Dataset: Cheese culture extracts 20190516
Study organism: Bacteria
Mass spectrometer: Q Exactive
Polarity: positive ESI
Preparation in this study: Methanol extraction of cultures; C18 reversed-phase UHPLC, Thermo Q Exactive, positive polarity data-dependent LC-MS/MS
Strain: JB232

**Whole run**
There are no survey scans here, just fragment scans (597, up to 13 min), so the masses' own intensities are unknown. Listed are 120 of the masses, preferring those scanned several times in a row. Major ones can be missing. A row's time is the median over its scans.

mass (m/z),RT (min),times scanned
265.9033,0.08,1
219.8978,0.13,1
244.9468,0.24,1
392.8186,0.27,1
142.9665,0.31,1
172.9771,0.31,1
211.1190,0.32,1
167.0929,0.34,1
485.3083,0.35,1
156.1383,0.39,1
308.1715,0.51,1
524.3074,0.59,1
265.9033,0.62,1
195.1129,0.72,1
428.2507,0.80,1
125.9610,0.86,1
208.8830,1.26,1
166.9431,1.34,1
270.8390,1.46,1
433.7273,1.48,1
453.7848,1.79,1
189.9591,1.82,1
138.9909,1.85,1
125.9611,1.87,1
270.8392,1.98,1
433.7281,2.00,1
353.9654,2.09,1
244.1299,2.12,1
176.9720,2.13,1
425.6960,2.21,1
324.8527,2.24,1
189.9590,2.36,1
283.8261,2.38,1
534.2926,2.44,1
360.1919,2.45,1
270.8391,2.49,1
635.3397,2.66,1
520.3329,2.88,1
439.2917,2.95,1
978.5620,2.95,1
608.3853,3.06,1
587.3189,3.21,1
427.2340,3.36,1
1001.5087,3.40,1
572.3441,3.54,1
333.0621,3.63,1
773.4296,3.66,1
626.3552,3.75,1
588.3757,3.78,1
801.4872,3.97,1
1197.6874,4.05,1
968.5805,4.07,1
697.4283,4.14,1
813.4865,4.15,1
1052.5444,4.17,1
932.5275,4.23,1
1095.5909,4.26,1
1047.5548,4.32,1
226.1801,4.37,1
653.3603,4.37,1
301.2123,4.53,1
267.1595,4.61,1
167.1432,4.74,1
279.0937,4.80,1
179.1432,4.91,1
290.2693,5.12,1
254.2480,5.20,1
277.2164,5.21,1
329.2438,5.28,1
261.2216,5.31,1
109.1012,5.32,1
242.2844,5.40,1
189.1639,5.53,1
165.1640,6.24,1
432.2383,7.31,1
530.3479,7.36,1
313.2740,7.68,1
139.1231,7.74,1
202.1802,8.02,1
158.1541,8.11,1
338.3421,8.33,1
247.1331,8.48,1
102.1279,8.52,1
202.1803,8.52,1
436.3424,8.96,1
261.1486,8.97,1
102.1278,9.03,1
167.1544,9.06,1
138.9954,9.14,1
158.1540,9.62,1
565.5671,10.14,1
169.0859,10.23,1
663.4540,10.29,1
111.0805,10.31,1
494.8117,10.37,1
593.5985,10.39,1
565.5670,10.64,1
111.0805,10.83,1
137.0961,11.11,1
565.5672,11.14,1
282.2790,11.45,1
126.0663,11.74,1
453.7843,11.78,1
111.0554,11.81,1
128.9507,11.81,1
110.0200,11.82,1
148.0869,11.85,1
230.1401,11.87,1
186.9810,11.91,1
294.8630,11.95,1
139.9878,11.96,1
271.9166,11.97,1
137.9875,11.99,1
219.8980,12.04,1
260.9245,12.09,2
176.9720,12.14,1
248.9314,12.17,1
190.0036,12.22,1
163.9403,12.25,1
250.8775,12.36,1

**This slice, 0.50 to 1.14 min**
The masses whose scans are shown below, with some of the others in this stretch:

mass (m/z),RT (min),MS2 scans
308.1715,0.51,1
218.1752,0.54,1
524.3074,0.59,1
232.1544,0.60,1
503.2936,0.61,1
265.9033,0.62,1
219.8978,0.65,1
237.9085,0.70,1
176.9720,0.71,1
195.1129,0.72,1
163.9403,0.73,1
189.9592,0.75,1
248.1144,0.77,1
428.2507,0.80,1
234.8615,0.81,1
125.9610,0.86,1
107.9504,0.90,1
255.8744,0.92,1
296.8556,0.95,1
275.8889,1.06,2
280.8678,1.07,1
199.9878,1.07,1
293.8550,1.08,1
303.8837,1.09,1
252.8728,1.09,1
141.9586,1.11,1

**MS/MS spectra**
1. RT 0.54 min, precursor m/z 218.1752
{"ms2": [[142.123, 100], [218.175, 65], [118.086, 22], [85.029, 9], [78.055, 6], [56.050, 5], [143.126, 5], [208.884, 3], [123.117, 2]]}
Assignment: Ion formula C11H24NO3+; adduct and structure open.
Peak formulas, by exact mass:
  m/z 218.175 C11H24NO3+ (precursor)
  m/z 142.123 C8H16NO+ loss of C3H8O2
  m/z 118.086 C5H12NO2+
  m/z 85.029 C4H5O2+
  m/z 78.055 C2H8NO2+
  m/z 56.050 C3H6N+

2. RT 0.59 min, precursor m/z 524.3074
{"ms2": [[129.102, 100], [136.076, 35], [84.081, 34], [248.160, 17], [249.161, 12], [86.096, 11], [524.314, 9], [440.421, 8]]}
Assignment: Best ion formula, uncertain: C25H42N5O7+.
Peak formulas, by exact mass:
  m/z 524.314 C25H42N5O7+ (precursor)
  m/z 249.161 C14H21N2O2+
  m/z 248.160 C10H22N3O4+
  m/z 136.076 C8H10NO+
  m/z 129.102 C6H13N2O+
  m/z 86.096 C5H12N+
  m/z 84.081 C5H10N+

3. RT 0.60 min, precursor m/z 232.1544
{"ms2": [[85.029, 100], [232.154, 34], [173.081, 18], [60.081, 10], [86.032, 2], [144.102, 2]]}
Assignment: CAR 4:0, C11H22NO4, [M]+ (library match).
Peak formulas, by exact mass:
  m/z 232.154 C11H22NO4+ (precursor)
  m/z 173.081 C8H13O4+ loss of C3H9N
  m/z 144.102 C7H14NO2+ loss of C4H8O2
  m/z 85.029 C4H5O2+
  m/z 60.081 C3H10N+

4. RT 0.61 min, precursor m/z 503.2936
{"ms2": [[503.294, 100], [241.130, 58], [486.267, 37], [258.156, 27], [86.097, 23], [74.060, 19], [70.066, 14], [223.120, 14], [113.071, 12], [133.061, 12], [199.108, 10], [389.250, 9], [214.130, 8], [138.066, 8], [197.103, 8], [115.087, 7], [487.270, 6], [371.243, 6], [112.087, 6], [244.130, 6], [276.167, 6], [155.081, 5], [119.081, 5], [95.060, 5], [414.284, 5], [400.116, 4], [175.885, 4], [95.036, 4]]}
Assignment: Likely formula C20H38N8O7 ([M+H]+, ion C20H39N8O7+). Likely class: Polypeptides.
Peak formulas, by exact mass:
  m/z 503.294 C20H39N8O7+ (precursor)
  m/z 486.267 C20H36N7O7+ loss of NH3
  m/z 414.284 C18H36N7O4+ loss of C2H3NO3
  m/z 371.243 C19H29N7O+•
  m/z 276.167 C10H22N5O4+
  m/z 258.156 C10H20N5O3+
  m/z 244.130 C10H18N3O4+
  m/z 241.130 C10H17N4O3+
  m/z 223.120 C10H15N4O2+
  m/z 214.130 C8H16N5O2+
  m/z 199.108 C9H15N2O3+
  m/z 138.066 C6H8N3O+
  m/z 133.061 C4H9N2O3+
  m/z 119.081 C4H11N2O2+
  m/z 115.087 C5H11N2O+
  m/z 113.071 C5H9N2O+
  m/z 112.087 C5H10N3+
  m/z 95.060 C5H7N2+
  m/z 86.097 C5H12N+
  m/z 74.060 C3H8NO+
  m/z 70.066 C4H8N+

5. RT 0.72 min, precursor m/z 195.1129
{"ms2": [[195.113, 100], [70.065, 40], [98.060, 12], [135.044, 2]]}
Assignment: Ion formula C10H15N2O2+; adduct and structure open.
Peak formulas, by exact mass:
  m/z 195.113 C10H15N2O2+ (precursor)
  m/z 135.044 C8H7O2+ loss of C2H8N2
  m/z 98.060 C5H8NO+ loss of C5H7NO
  m/z 70.065 C4H8N+

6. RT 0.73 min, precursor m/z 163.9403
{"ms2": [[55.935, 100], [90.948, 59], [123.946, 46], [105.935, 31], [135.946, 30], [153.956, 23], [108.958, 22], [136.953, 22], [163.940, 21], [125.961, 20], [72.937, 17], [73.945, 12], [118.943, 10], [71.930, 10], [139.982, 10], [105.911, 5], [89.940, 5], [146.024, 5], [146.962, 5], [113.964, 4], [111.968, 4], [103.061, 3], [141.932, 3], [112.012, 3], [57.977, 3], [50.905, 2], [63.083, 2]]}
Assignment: Reads as inorganic or metal-containing ion.

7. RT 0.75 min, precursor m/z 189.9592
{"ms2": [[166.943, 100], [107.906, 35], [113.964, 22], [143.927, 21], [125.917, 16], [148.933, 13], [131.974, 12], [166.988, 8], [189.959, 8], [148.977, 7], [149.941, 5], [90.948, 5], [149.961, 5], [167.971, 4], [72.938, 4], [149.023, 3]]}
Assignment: Reads as inorganic or metal-containing ion.

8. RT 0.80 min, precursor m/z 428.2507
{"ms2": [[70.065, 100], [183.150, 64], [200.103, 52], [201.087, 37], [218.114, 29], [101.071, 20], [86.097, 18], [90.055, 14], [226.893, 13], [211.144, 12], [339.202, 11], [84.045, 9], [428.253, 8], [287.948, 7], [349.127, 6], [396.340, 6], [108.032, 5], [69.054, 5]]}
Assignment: Tentatively CCC(C)C(NC(=O)C1CCCN1)C(=O)NC(CCC(N)=O)C(=O)NC(C)C(=O)O or a related isomer (C19H33N5O6, [M+H]+). Likely class: Polypeptides.
Peak formulas, by exact mass:
  m/z 428.253 C19H34N5O6+ (precursor)
  m/z 339.202 C16H27N4O4+ loss of C3H7NO2
  m/z 218.114 C8H16N3O4+
  m/z 211.144 C11H19N2O2+
  m/z 201.087 C8H13N2O4+
  m/z 200.103 C8H14N3O3+
  m/z 183.150 C10H19N2O+
  m/z 101.071 C4H9N2O+
  m/z 90.055 C3H8NO2+
  m/z 86.097 C5H12N+
  m/z 84.045 C4H6NO+
  m/z 70.065 C4H8N+
Chance of each structure for C19H33N5O6 [M+H]+:
  CCC(C)C(NC(=O)C1CCCN1)C(=O)NC(CCC(N)=O)C(=O)NC(C)C(=O)O: 24%
  CC(C)CC(NC(=O)C1CCCN1)C(=O)NC(CCC(N)=O)C(=O)NC(C)C(=O)O: 13%
  something else: 63%

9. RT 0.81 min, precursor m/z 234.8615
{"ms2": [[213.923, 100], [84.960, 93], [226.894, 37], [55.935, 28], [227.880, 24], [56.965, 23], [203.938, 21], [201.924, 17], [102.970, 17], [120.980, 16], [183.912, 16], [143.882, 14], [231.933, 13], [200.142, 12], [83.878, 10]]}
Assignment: Reads as inorganic or metal-containing ion.

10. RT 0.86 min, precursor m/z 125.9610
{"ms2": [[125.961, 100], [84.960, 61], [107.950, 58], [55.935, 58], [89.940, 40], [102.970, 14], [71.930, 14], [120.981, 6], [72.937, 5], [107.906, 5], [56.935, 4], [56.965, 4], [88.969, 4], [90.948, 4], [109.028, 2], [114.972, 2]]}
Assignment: Reads as inorganic or metal-containing ion.

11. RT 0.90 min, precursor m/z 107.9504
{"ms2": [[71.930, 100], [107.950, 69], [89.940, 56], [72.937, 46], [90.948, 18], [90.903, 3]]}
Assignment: Reads as inorganic or metal-containing ion.

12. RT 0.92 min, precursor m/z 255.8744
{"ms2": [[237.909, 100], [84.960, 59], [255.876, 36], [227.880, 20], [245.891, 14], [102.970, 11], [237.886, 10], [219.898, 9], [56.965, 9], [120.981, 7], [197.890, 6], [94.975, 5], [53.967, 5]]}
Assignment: Reads as inorganic or metal-containing ion.

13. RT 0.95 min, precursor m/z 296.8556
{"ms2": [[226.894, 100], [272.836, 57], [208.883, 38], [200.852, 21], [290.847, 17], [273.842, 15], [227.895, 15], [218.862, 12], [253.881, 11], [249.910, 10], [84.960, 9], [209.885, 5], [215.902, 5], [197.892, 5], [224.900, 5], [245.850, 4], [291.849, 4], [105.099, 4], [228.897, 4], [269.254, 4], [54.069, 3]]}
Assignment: Reads as inorganic or metal-containing ion.

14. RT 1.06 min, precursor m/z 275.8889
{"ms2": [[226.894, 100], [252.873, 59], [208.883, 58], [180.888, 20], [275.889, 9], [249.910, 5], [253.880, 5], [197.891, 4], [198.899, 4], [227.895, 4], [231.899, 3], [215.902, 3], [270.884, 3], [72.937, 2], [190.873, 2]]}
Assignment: Reads as inorganic or metal-containing ion.

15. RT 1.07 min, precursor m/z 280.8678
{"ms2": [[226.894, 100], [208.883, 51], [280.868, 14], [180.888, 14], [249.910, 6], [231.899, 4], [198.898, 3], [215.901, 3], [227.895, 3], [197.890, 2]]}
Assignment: Reads as inorganic or metal-containing ion.

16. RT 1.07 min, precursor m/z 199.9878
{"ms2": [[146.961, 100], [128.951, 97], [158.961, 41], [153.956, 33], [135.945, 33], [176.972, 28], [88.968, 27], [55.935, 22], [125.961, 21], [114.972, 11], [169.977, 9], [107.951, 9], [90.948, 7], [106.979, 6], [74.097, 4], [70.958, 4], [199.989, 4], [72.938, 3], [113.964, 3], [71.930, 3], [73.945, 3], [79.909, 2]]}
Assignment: Reads as inorganic or metal-containing ion.

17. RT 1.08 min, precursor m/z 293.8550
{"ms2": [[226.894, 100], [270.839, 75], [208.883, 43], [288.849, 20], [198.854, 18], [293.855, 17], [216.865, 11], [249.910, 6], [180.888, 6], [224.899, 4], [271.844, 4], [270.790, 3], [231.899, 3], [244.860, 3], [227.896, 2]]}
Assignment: Reads as inorganic or metal-containing ion.

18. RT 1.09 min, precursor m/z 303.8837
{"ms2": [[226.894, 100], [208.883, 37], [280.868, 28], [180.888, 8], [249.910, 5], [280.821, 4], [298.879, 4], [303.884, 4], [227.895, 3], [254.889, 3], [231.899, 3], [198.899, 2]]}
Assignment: Reads as inorganic or metal-containing ion.

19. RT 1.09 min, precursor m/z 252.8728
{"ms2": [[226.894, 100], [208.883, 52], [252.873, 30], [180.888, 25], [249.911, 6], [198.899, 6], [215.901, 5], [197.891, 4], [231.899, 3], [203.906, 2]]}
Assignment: Reads as inorganic or metal-containing ion.

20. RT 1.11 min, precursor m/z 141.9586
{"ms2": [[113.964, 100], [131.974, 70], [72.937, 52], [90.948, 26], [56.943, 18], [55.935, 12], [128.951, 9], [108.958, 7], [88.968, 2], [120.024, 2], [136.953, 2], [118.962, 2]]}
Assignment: Reads as inorganic or metal-containing ion.

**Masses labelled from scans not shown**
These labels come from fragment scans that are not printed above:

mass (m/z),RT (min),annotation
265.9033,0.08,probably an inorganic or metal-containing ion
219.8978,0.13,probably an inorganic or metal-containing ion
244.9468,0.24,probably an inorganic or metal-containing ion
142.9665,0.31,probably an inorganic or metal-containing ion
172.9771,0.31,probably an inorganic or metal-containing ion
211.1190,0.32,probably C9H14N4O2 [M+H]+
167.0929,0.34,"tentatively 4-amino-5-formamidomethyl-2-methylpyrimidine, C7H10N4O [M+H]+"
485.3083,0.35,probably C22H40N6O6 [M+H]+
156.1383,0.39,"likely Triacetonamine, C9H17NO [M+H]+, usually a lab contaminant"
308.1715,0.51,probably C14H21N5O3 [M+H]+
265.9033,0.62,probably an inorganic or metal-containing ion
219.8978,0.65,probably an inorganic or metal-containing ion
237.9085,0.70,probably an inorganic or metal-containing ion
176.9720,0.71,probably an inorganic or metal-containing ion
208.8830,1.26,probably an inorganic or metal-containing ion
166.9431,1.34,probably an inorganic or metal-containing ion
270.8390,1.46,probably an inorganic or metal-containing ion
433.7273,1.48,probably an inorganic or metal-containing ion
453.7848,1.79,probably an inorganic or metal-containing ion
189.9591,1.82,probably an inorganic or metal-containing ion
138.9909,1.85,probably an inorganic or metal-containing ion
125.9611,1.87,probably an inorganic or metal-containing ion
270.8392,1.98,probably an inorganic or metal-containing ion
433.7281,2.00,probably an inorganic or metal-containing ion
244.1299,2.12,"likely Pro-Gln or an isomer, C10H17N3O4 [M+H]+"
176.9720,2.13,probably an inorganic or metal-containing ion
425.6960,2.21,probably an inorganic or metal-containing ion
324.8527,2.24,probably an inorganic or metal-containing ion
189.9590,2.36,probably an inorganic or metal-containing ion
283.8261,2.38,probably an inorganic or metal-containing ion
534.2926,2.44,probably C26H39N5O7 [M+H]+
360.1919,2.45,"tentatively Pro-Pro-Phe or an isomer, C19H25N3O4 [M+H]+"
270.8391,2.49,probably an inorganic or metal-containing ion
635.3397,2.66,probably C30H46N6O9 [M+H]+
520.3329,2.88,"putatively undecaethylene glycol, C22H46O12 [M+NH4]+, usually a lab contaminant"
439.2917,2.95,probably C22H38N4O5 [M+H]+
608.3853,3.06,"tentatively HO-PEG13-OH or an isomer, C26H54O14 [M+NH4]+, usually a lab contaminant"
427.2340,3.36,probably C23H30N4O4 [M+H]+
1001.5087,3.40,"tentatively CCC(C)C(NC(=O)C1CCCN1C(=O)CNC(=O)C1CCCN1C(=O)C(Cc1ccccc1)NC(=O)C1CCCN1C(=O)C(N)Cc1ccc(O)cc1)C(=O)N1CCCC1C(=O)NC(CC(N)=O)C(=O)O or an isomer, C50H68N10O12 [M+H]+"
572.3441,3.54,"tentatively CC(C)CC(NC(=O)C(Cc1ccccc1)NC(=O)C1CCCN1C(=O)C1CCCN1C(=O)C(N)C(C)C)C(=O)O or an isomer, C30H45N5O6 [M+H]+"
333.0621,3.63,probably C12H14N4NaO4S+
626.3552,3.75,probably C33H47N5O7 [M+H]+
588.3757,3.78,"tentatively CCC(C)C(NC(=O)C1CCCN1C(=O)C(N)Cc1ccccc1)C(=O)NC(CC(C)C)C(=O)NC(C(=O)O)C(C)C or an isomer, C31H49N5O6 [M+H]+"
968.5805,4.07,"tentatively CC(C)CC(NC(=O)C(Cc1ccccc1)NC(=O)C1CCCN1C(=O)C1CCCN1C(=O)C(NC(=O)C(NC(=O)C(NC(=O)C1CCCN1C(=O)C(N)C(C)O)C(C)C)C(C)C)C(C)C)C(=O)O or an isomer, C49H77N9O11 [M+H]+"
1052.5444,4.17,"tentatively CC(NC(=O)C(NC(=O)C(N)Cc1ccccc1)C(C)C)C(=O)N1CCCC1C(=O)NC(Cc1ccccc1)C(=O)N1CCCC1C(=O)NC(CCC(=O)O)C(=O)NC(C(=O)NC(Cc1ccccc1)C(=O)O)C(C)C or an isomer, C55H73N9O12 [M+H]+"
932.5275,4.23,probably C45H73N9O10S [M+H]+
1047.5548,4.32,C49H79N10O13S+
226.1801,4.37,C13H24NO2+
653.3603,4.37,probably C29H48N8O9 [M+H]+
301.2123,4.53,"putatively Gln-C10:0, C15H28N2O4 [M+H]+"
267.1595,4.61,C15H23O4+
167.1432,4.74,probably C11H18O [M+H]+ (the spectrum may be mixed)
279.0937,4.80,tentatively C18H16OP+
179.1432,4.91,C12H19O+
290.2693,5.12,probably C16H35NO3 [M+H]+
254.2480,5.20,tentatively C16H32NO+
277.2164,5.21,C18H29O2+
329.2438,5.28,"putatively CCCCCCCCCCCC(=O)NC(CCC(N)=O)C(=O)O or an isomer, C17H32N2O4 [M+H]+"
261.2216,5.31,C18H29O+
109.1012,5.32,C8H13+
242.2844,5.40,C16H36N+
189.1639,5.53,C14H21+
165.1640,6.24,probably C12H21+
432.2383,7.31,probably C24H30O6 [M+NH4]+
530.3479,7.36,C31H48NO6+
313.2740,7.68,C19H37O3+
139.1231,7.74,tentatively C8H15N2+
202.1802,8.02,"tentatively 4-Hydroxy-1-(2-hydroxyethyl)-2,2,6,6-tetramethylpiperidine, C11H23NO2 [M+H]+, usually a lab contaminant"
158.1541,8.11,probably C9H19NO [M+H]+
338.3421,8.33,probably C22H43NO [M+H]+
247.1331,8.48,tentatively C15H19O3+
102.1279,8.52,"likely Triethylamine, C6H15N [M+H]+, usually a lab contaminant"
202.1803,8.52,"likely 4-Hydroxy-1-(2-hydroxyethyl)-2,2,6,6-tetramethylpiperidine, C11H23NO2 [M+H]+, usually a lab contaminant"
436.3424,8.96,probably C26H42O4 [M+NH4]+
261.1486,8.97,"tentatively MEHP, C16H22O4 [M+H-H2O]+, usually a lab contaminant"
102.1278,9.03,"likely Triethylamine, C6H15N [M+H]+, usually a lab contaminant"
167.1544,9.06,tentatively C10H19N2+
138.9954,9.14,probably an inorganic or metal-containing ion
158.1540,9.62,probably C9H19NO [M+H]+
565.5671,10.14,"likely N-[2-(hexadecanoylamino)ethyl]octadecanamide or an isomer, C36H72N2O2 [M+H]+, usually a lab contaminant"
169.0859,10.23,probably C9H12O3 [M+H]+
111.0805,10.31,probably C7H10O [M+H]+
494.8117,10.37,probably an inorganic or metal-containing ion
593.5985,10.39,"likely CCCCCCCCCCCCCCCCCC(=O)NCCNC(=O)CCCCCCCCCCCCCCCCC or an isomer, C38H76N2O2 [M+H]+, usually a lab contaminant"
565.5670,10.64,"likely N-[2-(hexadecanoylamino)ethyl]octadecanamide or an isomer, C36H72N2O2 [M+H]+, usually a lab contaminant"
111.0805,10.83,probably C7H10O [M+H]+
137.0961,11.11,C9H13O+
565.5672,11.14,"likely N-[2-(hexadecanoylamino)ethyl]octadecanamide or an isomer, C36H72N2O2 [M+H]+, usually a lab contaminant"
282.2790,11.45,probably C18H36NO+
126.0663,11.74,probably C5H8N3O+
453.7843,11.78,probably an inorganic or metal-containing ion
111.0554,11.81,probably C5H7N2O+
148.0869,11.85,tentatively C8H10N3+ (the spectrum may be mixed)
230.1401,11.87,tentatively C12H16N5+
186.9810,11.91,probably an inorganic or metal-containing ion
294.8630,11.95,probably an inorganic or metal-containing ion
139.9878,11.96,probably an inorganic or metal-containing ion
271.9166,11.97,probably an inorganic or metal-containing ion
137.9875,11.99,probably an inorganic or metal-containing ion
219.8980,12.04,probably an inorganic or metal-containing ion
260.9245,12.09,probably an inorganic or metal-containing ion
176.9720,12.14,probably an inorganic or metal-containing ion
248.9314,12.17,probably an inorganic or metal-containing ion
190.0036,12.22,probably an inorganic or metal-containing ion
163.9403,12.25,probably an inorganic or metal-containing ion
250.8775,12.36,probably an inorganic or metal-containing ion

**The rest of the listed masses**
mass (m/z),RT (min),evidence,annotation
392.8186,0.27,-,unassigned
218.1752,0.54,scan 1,C11H24NO3+
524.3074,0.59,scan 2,tentatively C25H42N5O7+
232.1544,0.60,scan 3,"putatively CAR 4:0, C11H22NO4 [M]+"
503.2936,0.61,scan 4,probably C20H38N8O7 [M+H]+
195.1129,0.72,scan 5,C10H15N2O2+
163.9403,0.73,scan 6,probably an inorganic or metal-containing ion
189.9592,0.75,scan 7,probably an inorganic or metal-containing ion
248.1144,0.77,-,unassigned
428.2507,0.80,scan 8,"tentatively CCC(C)C(NC(=O)C1CCCN1)C(=O)NC(CCC(N)=O)C(=O)NC(C)C(=O)O or an isomer, C19H33N5O6 [M+H]+"
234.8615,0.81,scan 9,probably an inorganic or metal-containing ion
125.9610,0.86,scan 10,probably an inorganic or metal-containing ion
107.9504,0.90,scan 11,probably an inorganic or metal-containing ion
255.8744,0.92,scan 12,probably an inorganic or metal-containing ion
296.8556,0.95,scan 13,probably an inorganic or metal-containing ion
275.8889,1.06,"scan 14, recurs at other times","probably an inorganic or metal-containing ion (perhaps background, or a peak's tail)"
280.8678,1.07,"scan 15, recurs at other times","probably an inorganic or metal-containing ion (perhaps background, or a peak's tail)"
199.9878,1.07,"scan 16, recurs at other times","probably an inorganic or metal-containing ion (perhaps background, or a peak's tail)"
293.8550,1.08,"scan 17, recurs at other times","probably an inorganic or metal-containing ion (perhaps background, or a peak's tail)"
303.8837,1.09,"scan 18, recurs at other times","probably an inorganic or metal-containing ion (perhaps background, or a peak's tail)"
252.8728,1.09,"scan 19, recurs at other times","probably an inorganic or metal-containing ion (perhaps background, or a peak's tail)"
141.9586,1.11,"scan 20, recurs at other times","probably an inorganic or metal-containing ion (perhaps background, or a peak's tail)"
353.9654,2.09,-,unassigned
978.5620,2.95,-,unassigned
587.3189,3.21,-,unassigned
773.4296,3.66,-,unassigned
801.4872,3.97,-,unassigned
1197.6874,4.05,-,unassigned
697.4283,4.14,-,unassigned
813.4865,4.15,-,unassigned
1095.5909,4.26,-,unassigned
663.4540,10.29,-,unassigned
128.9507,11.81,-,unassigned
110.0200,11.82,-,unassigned